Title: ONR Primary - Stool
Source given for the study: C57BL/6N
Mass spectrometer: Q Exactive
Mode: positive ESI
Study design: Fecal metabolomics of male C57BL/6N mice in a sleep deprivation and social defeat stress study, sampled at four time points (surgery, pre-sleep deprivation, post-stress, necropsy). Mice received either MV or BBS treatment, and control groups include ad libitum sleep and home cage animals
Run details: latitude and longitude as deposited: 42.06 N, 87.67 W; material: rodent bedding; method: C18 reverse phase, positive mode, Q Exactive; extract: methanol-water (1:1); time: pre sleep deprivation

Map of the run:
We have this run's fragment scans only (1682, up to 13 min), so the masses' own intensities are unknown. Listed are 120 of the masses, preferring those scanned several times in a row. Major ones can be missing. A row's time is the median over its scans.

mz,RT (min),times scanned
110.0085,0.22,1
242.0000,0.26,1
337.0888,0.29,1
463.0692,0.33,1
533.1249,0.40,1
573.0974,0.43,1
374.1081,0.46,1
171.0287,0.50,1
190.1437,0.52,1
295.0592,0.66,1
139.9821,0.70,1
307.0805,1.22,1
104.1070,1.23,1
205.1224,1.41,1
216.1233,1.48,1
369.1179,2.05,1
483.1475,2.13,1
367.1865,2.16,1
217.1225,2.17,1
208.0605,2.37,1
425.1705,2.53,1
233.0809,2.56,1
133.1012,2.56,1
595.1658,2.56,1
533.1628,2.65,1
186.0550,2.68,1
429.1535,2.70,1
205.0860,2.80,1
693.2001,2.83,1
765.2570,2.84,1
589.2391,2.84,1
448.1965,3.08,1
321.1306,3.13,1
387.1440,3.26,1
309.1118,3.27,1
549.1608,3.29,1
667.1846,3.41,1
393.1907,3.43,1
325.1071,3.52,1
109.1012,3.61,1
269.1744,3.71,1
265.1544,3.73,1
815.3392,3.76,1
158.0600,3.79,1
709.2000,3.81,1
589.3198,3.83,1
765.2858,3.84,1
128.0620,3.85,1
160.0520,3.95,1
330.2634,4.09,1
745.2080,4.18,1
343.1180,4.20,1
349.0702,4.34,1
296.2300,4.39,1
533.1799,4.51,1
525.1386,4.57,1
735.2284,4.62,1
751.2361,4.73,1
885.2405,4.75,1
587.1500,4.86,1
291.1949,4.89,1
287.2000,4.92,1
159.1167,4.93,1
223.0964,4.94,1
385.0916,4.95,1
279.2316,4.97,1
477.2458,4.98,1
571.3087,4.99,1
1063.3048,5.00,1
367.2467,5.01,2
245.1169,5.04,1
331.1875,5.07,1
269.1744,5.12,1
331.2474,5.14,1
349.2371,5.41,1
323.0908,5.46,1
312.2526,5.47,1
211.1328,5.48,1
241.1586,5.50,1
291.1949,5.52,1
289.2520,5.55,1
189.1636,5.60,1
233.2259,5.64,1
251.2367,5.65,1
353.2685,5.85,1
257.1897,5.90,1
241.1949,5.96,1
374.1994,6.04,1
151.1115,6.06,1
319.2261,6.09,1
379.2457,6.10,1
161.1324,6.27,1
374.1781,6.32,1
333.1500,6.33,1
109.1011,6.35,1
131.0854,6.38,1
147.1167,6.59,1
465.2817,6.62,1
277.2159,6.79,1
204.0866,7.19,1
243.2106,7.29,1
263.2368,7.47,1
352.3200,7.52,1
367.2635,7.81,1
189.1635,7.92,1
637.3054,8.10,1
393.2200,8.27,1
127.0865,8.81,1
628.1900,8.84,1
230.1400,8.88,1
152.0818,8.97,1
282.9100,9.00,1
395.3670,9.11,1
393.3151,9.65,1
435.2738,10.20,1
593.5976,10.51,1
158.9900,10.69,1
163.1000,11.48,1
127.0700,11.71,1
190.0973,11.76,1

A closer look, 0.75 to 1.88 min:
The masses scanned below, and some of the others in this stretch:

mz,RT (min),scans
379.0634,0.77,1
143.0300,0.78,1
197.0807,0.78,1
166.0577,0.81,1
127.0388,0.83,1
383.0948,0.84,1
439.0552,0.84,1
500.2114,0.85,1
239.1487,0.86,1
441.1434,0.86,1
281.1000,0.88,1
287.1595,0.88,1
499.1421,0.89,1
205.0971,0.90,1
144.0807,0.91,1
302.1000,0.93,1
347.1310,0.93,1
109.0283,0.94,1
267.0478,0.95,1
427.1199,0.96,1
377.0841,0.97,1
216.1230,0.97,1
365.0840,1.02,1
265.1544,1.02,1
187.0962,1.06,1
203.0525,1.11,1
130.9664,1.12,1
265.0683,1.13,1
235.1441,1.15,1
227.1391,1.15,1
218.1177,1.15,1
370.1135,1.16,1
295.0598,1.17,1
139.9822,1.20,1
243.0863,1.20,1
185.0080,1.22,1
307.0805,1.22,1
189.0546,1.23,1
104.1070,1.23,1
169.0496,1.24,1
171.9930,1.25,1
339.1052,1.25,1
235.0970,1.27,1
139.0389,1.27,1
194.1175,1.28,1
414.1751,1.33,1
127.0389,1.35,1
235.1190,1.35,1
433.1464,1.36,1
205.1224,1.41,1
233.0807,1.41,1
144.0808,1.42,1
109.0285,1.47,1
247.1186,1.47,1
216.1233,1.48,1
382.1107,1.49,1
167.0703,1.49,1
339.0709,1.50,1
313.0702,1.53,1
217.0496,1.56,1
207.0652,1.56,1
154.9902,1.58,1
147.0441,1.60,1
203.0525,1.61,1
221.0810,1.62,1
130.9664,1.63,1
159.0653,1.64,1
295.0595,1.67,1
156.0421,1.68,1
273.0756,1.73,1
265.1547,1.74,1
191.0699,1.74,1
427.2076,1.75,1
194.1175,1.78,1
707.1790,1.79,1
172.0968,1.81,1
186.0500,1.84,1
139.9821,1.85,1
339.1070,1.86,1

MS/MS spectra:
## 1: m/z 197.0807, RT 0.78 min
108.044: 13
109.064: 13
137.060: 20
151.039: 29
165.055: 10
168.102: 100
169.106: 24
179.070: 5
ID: Ion C10H13O4+, likely [M+H]+ of C10H12O4; structure open.

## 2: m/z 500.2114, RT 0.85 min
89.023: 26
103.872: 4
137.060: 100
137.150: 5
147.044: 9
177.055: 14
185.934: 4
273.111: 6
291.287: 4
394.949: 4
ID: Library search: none. Tentative formulas, best first: C23H34NO11+, score 0.51. If right, neutral C23H30O11, [M+NH4]+. Under C23H34NO11+: fragment formulas: 273.111 C16H17O4+, 177.055 C10H9O3+, 147.044 C9H7O2+, 137.060 C8H9O2+, 89.023 C3H5O3+.

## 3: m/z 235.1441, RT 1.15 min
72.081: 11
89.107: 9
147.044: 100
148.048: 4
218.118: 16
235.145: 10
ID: Tentative: Coumaroyl putrescin (C13H18N2O2, [M+H]+), NCCCCNC(=O)C=Cc1ccc(O)cc1, or a close isomer.
Fragment ions: m/z 89.107 C4H13N2+; m/z 147.044 C9H7O2+ (C4H12N2 lost); m/z 218.118 C13H16NO2+ (NH3 lost); m/z 235.145 precursor

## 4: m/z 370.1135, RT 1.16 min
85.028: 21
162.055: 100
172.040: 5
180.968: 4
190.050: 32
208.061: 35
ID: Composition C16H20NO9+; not identified further.
Fragment ions: m/z 85.028 C4H5O2+; m/z 162.055 C9H8NO2+; m/z 172.040 C10H6NO2+; m/z 190.050 C10H8NO3+; m/z 208.061 C10H10NO4+

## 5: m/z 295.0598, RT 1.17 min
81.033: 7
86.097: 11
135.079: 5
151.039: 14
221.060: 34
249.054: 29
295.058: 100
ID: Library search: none. Tentative formulas, best first: C9H15N2O7S+, score 0.23. Losses from the precursor: CH2O2 to 249.054, C2H2O3 to 221.060. By mass alone: 86.097 C5H12N+, 81.033 C5H5O+.

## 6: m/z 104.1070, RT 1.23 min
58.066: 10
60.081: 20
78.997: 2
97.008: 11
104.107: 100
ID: Tentatively Choline, C[N+](C)(C)CCO or a related isomer (C5H14NO, [M]+).
Fragment ions: m/z 58.066 C3H8N+ (C2H6O lost); m/z 60.081 C3H10N+ (C2H4O lost); m/z 104.107 precursor
Structure candidates for C5H14NO [M]+, most likely first: Choline, C[N+](C)(C)CCO (47%); other (53%)

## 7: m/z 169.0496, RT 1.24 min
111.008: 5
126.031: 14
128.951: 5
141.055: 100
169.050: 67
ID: Likely 2,6-Dimethoxyquinone, COC1=CC(=O)C=C(OC)C1=O (C8H8O4, [M+H]+).
Fragment ions: m/z 111.008 C5H3O3+ (C3H6O lost); m/z 126.031 C6H6O3+•; m/z 141.055 C7H9O3+ (CO lost); m/z 169.050 precursor
Structure candidates for C8H8O4 [M+H]+, most likely first: 2,6-Dimethoxyquinone, COC1=CC(=O)C=C(OC)C1=O (72%); 2,5-Dimethoxy-1,4-benzoquinone, COC1=CC(=O)C(OC)=CC1=O (8%); 3,5-dimethoxycyclohexa-3,5-diene-1,2-dione, COC1=CC(=O)C(=O)C(OC)=C1 (3%); 4,5-dimethoxycyclohexa-3,5-diene-1,2-dione, COC1=CC(=O)C(=O)C=C1OC (3%); other (14%)

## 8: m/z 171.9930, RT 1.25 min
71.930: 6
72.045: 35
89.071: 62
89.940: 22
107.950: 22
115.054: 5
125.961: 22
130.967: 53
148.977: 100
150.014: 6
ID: Reads as inorganic or metal-containing ion.

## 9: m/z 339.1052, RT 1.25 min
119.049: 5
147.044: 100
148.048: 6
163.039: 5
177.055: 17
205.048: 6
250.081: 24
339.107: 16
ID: Tentatively 4-P-Coumaroylquinic acid, O=C(C=Cc1ccc(O)cc1)OC1C(O)CC(O)(C(=O)O)CC1O or a related isomer (C16H18O8, [M+H]+).
Fragment ions: m/z 119.049 C8H7O+; m/z 147.044 C9H7O2+; m/z 163.039 C9H7O3+; m/z 177.055 C10H9O3+; m/z 339.107 precursor

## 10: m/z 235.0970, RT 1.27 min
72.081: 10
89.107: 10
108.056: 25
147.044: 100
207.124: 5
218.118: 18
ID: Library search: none. No confident formula. By mass alone: 108.056 C5H6N3+, 89.107 C4H13N2+, 72.081 C4H10N+.

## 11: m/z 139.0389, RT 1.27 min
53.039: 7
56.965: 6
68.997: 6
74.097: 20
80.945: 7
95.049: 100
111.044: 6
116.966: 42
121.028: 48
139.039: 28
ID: Ion C7H7O3+, likely [M+H]+ of C7H6O3; structure open.
Fragment ions: m/z 53.039 C4H5+ (C3H2O3 lost); m/z 68.997 C3HO2+ (C4H6O lost); m/z 95.049 C6H7O+ (CO2 lost); m/z 111.044 C6H7O2+ (CO lost); m/z 121.028 C7H5O2+ (H2O lost); m/z 139.039 precursor
Structure candidates for C7H6O3 [M+H]+, most likely first: 4-Hydroxybenzoic acid, O=C(O)c1ccc(O)cc1 (27%); 3-oxocyclohexa-1,4-diene-1-carboxylic acid, O=C1C=CCC(C(=O)O)=C1 (20%); other (53%)

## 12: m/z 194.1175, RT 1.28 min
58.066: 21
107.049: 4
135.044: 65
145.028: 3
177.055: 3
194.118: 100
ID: Tentatively (4-carboxyphenyl)methyl-trimethylazanium, C[N+](C)(C)Cc1ccc(C(=O)O)cc1 or a related isomer (C11H16NO2, [M]+).
Fragment ions: m/z 58.066 C3H8N+; m/z 107.049 C7H7O+ (C4H9NO lost); m/z 135.044 C8H7O2+ (C3H9N lost); m/z 194.118 precursor
Structure candidates for C11H16NO2 [M]+, most likely first: (4-carboxyphenyl)methyl-trimethylazanium, C[N+](C)(C)Cc1ccc(C(=O)O)cc1 (50%); (3-carboxyphenyl)methyl-trimethylazanium, C[N+](C)(C)Cc1cccc(C(=O)O)c1 (6%); other (44%)

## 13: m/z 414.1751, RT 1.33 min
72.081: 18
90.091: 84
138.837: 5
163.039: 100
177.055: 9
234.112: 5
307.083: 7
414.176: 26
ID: Ion C19H28NO9+, likely [M+H]+ of C19H27NO9; structure open.
Fragment ions: m/z 72.081 C4H10N+; m/z 90.091 C4H12NO+; m/z 163.039 C9H7O3+; m/z 177.055 C10H9O3+; m/z 234.112 C13H16NO3+; m/z 414.176 precursor

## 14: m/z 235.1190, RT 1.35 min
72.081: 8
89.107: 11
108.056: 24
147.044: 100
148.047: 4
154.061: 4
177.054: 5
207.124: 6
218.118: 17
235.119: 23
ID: [M+H]+ of C11H14N4O2; best candidate, uncertain: pre-aurantiamine, CC(C)C1NC(=O)C(=Cc2c[nH]cn2)NC1=O. Class: Carboxylic acids and derivatives.
Fragment ions: m/z 72.081 C4H10N+; m/z 108.056 C5H6N3+; m/z 147.044 C9H7O2+ (C2H8N4 lost); m/z 154.061 C6H8N3O2+ (C5H7N lost); m/z 207.124 C10H15N4O+ (CO lost); m/z 235.119 precursor
Structure candidates for C11H14N4O2 [M+H]+, most likely first: pre-aurantiamine, CC(C)C1NC(=O)C(=Cc2c[nH]cn2)NC1=O (57%); other (43%)

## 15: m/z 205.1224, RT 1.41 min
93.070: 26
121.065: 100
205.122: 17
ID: Composition C13H17O2+; not identified further.
Fragment ions: m/z 93.070 C7H9+; m/z 121.065 C8H9O+ (C5H8O lost); m/z 205.122 precursor

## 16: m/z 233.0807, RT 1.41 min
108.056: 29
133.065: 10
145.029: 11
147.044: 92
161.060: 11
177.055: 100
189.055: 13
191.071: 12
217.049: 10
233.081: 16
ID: Ion formula probably C13H13O4+.
Fragment ions: m/z 133.065 C9H9O+; m/z 145.029 C9H5O2+ (C4H8O2 lost); m/z 147.044 C9H7O2+ (C4H6O2 lost); m/z 161.060 C10H9O2+ (C3H4O2 lost); m/z 177.055 C10H9O3+ (C3H4O lost); m/z 189.055 C11H9O3+ (C2H4O lost); m/z 191.071 C11H11O3+ (C2H2O lost); m/z 217.049 C12H9O4+ (CH4 lost); m/z 233.081 precursor

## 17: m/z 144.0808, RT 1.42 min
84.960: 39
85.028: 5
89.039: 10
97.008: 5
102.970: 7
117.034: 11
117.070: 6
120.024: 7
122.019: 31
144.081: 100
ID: Ion formula probably C10H10N+. Another ion of the same compound would help confirm this.

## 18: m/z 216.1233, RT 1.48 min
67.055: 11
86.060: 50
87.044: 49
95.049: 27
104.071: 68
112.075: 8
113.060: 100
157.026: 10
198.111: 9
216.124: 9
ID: Composition C10H18NO4+; not identified further.
Fragment ions: m/z 67.055 C5H7+; m/z 86.060 C4H8NO+; m/z 87.044 C4H7O2+; m/z 95.049 C6H7O+; m/z 104.071 C4H10NO2+; m/z 112.075 C6H10NO+; m/z 113.060 C6H9O2+; m/z 216.124 precursor
Structure candidates, most likely first: Fuscoatramide, CC(=CC(=O)NCCCC(=O)O)CCO as [M+H]+ (8%); Hopantenic acid, CC(C)(CO)C(O)C(=O)NCCCC(=O)O as [M+H-H2O]+ (6%); other (86%)

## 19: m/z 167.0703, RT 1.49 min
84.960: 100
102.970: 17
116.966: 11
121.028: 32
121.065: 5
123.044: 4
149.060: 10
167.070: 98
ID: Ion C9H11O3+, likely [M+H]+ of C9H10O3; structure open.

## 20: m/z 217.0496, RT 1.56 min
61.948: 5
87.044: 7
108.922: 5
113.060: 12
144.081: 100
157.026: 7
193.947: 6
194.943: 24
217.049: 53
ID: Ion formula probably C12H9O4+. Another ion of the same compound would help confirm this. Much of the strong signal is not assigned to this ion.

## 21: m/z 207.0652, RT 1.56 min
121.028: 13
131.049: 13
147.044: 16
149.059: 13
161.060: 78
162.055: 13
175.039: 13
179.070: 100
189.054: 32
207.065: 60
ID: Composition C11H11O4+; not identified further.
Fragment ions: m/z 121.028 C7H5O2+ (C4H6O2 lost); m/z 131.049 C9H7O+ (C2H4O3 lost); m/z 147.044 C9H7O2+ (C2H4O2 lost); m/z 149.059 C9H9O2+ (C2H2O2 lost); m/z 161.060 C10H9O2+ (CH2O2 lost); m/z 175.039 C10H7O3+ (CH4O lost); m/z 179.070 C10H11O3+ (CO lost); m/z 189.054 C11H9O3+ (H2O lost); m/z 207.065 precursor

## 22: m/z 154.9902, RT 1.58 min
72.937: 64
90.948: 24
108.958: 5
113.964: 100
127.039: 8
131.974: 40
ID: Reads as inorganic or metal-containing ion.

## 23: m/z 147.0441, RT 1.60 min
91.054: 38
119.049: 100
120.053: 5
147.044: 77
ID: Composition C9H7O2+; not identified further.
Fragment ions: m/z 91.054 C7H7+ (C2O2 lost); m/z 119.049 C8H7O+ (CO lost); m/z 147.044 precursor

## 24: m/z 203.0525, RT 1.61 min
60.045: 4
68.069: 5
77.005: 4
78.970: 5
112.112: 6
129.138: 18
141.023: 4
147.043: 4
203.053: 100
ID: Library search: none. No confident formula. By mass alone: 60.045 C2H6NO+.

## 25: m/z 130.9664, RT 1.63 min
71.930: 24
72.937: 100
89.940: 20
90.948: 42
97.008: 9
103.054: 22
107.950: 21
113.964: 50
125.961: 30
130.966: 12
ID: Reads as inorganic or metal-containing ion.

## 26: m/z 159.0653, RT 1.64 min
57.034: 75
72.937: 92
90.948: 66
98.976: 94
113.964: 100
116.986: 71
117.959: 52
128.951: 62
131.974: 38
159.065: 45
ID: Ion formula probably C7H11O4+. This scan alone may not settle the call. Much of the strong signal is not assigned to this ion.

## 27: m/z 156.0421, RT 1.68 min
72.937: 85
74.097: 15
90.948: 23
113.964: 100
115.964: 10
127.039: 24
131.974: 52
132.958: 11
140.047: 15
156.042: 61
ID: Ion formula probably C8H7NNaO+. Another ion of the same compound would help confirm this. Much of the strong signal is not assigned to this ion.

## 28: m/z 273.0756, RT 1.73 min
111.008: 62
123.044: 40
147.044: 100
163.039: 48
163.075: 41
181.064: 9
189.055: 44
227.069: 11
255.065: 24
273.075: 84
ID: Ion formula probably C15H13O5+. Another ion of the same compound would help confirm this.
Fragment ions: m/z 111.008 C5H3O3+; m/z 123.044 C7H7O2+; m/z 147.044 C9H7O2+; m/z 163.039 C9H7O3+; m/z 181.064 C13H9O+ (C2H4O4 lost); m/z 189.055 C11H9O3+ (C4H4O2 lost); m/z 255.065 C15H11O4+ (H2O lost); m/z 273.075 precursor

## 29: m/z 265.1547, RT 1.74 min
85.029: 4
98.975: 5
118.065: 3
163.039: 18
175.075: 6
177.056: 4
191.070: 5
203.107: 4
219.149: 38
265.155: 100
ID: Composition C14H21N2O3+; not identified further.
Fragment ions: m/z 85.029 C4H5O2+; m/z 118.065 C8H8N+; m/z 163.039 C9H7O3+; m/z 175.075 C11H11O2+ (C3H10N2O lost); m/z 191.070 C11H11O3+ (C3H10N2 lost); m/z 203.107 C13H15O2+ (CH6N2O lost); m/z 219.149 C13H19N2O+ (CH2O2 lost); m/z 265.155 precursor

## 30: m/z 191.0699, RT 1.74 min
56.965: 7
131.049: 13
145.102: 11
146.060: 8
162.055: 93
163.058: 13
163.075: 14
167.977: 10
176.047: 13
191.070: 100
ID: Composition C11H11O3+; not identified further.

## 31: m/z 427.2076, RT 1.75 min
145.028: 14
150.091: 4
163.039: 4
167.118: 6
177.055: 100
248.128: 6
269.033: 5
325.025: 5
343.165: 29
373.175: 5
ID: Ion C20H31N2O8+, likely [M+H]+ of C20H30N2O8; structure open. Class: Cinnamic acids and derivatives.
Fragment ions: m/z 145.028 C9H5O2+; m/z 150.091 C9H12NO+; m/z 163.039 C9H7O3+; m/z 167.118 C9H15N2O+; m/z 177.055 C10H9O3+; m/z 248.128 C14H18NO3+; m/z 343.165 C19H23N2O4+; m/z 373.175 C20H25N2O5+ (3 H2O lost)
Structure candidates for C20H30N2O8 [M+H]+, most likely first: COc1cc(C=CC(=O)NCCCCNCC(=O)C(O)C(O)C(O)CO)ccc1O (in silico) (21%); other (79%)

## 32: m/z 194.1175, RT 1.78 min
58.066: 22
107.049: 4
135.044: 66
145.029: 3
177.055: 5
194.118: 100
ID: Tentatively (4-carboxyphenyl)methyl-trimethylazanium, C[N+](C)(C)Cc1ccc(C(=O)O)cc1 or a related isomer (C11H16NO2, [M]+).
Fragment ions: m/z 58.066 C3H8N+; m/z 107.049 C7H7O+ (C4H9NO lost); m/z 135.044 C8H7O2+ (C3H9N lost); m/z 194.118 precursor
Structure candidates for C11H16NO2 [M]+, most likely first: (4-carboxyphenyl)methyl-trimethylazanium, C[N+](C)(C)Cc1ccc(C(=O)O)cc1 (50%); (3-carboxyphenyl)methyl-trimethylazanium, C[N+](C)(C)Cc1cccc(C(=O)O)c1 (6%); other (44%)

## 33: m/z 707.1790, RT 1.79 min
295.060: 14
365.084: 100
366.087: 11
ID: Ion formula probably C30H36NaO18+.
Fragment ions: m/z 295.060 C17H11O5+; m/z 365.084 C15H18NaO9+

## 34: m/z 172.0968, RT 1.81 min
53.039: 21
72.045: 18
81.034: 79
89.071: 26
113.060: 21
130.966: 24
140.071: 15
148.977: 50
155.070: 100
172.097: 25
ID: Ion C8H14NO3+, likely [M+H]+ of C8H13NO3; structure open.
Fragment ions: m/z 53.039 C4H5+; m/z 72.045 C3H6NO+; m/z 81.034 C5H5O+ (C3H9NO2 lost); m/z 113.060 C6H9O2+ (C2H5NO lost); m/z 140.071 C7H10NO2+ (CH4O lost); m/z 155.070 C8H11O3+ (NH3 lost); m/z 172.097 precursor
Structure candidates, most likely first: 1-(furan-3-yl)-2,2-dimethoxyethanamine, COC(OC)C(N)c1ccoc1 as [M+H]+ (5%); Furfuryl propionate, CCC(=O)OCc1ccco1 as [M+NH4]+ (4%); methyl 1-(3-amino-3-oxopropyl)cyclopropane-1-carboxylate, COC(=O)C1(CCC(N)=O)CC1 as [M+H]+ (3%); other (88%)

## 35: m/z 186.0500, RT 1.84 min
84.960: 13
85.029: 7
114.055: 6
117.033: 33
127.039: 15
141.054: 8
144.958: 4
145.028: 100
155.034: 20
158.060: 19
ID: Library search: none. No confident formula. By mass alone: 127.039 C6H7O3+, 114.055 C5H8NO2+, 85.029 C4H5O2+.

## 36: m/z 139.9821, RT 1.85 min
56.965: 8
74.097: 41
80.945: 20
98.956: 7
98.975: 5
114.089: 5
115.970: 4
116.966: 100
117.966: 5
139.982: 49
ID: Reads as inorganic or metal-containing ion.

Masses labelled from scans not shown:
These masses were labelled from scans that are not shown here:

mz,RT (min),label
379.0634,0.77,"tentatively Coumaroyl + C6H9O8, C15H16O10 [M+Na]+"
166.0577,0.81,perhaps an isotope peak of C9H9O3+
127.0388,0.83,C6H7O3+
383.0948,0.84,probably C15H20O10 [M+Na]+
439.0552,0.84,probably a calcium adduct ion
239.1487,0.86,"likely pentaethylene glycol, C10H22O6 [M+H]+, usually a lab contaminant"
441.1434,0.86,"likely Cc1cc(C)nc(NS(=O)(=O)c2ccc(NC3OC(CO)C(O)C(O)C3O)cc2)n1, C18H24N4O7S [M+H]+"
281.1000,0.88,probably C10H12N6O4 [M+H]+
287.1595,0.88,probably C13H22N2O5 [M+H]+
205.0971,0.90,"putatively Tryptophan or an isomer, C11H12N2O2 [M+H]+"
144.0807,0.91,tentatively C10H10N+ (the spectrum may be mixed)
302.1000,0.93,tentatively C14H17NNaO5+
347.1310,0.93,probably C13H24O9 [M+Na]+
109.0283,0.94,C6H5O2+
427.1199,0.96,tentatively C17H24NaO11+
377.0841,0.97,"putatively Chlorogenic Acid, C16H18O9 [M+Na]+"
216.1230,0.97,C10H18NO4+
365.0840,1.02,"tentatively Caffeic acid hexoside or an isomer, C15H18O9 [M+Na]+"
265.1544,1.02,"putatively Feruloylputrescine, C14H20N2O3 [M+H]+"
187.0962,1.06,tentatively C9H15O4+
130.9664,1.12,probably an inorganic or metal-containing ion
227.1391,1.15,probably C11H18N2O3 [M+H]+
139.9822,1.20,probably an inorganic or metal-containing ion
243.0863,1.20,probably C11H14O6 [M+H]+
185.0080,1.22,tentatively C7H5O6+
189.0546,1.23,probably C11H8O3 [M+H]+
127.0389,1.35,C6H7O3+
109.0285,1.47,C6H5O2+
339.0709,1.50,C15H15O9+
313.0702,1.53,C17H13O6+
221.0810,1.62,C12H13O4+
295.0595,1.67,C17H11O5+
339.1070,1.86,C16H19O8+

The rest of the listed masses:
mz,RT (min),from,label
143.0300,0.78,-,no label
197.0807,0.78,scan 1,probably C10H12O4 [M+H]+
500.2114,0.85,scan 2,no label
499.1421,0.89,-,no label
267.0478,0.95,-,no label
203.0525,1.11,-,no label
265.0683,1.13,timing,probably [M+Na]+ of the molecule that gives 243.0863 (C11H14O6)
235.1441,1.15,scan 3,"tentatively Coumaroyl putrescin or an isomer, C13H18N2O2 [M+H]+"
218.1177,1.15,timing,probably [M+H-NH3]+ of the molecule that gives 235.1441 (tentatively Coumaroyl putrescin or an isomer)
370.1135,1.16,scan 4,C16H20NO9+
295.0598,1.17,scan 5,no label
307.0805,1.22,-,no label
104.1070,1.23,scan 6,"tentatively Choline or an isomer, C5H14NO [M]+"
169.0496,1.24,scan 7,"likely 2,6-Dimethoxyquinone, C8H8O4 [M+H]+"
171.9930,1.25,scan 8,probably an inorganic or metal-containing ion
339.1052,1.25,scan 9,"tentatively 4-P-Coumaroylquinic acid or an isomer, C16H18O8 [M+H]+"
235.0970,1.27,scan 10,no label
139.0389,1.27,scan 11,probably C7H6O3 [M+H]+
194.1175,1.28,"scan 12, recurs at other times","tentatively (4-carboxyphenyl)methyl-trimethylazanium or an isomer, C11H16NO2 [M]+, usually a lab contaminant (perhaps background, or a peak's tail)"
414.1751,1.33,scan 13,probably C19H27NO9 [M+H]+
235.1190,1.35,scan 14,"tentatively pre-aurantiamine, C11H14N4O2 [M+H]+"
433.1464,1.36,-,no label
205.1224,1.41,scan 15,C13H17O2+
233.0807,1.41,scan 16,tentatively C13H13O4+
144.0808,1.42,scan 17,tentatively C10H10N+
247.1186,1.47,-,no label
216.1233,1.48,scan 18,C10H18NO4+
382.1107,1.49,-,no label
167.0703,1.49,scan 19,probably C9H10O3 [M+H]+
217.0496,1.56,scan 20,tentatively C12H9O4+ (the spectrum may be mixed)
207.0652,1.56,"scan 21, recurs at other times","C11H11O4+ (perhaps background, or a peak's tail)"
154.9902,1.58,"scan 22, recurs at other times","probably an inorganic or metal-containing ion (perhaps background, or a peak's tail)"
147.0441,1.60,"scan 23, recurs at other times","C9H7O2+ (perhaps background, or a peak's tail)"
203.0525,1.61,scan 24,no label
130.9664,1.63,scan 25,probably an inorganic or metal-containing ion
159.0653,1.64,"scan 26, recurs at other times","tentatively C7H11O4+ (the spectrum may be mixed) (perhaps background, or a peak's tail)"
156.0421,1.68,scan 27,tentatively C8H7NNaO+ (the spectrum may be mixed)
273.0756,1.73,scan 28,tentatively C15H13O5+
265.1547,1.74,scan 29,C14H21N2O3+
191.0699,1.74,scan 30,probably C11H11O3+
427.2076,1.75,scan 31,probably C20H30N2O8 [M+H]+
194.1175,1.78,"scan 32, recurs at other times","tentatively (4-carboxyphenyl)methyl-trimethylazanium or an isomer, C11H16NO2 [M]+, usually a lab contaminant (perhaps background, or a peak's tail)"
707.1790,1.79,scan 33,tentatively C30H36NaO18+
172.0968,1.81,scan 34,probably C8H13NO3 [M+H]+
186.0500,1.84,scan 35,no label
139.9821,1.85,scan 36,probably an inorganic or metal-containing ion

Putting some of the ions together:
- At 1.15 min, 2 masses probably come from one molecule, tentatively Coumaroyl putrescin or an isomer (C13H18N2O2): 235.1441 [M+H]+ and 218.1177 [M+H-NH3]+.
- At 1.20 min, 2 masses probably come from one molecule, C11H14O6: 243.0863 [M+H]+ and 265.0683 [M+Na]+.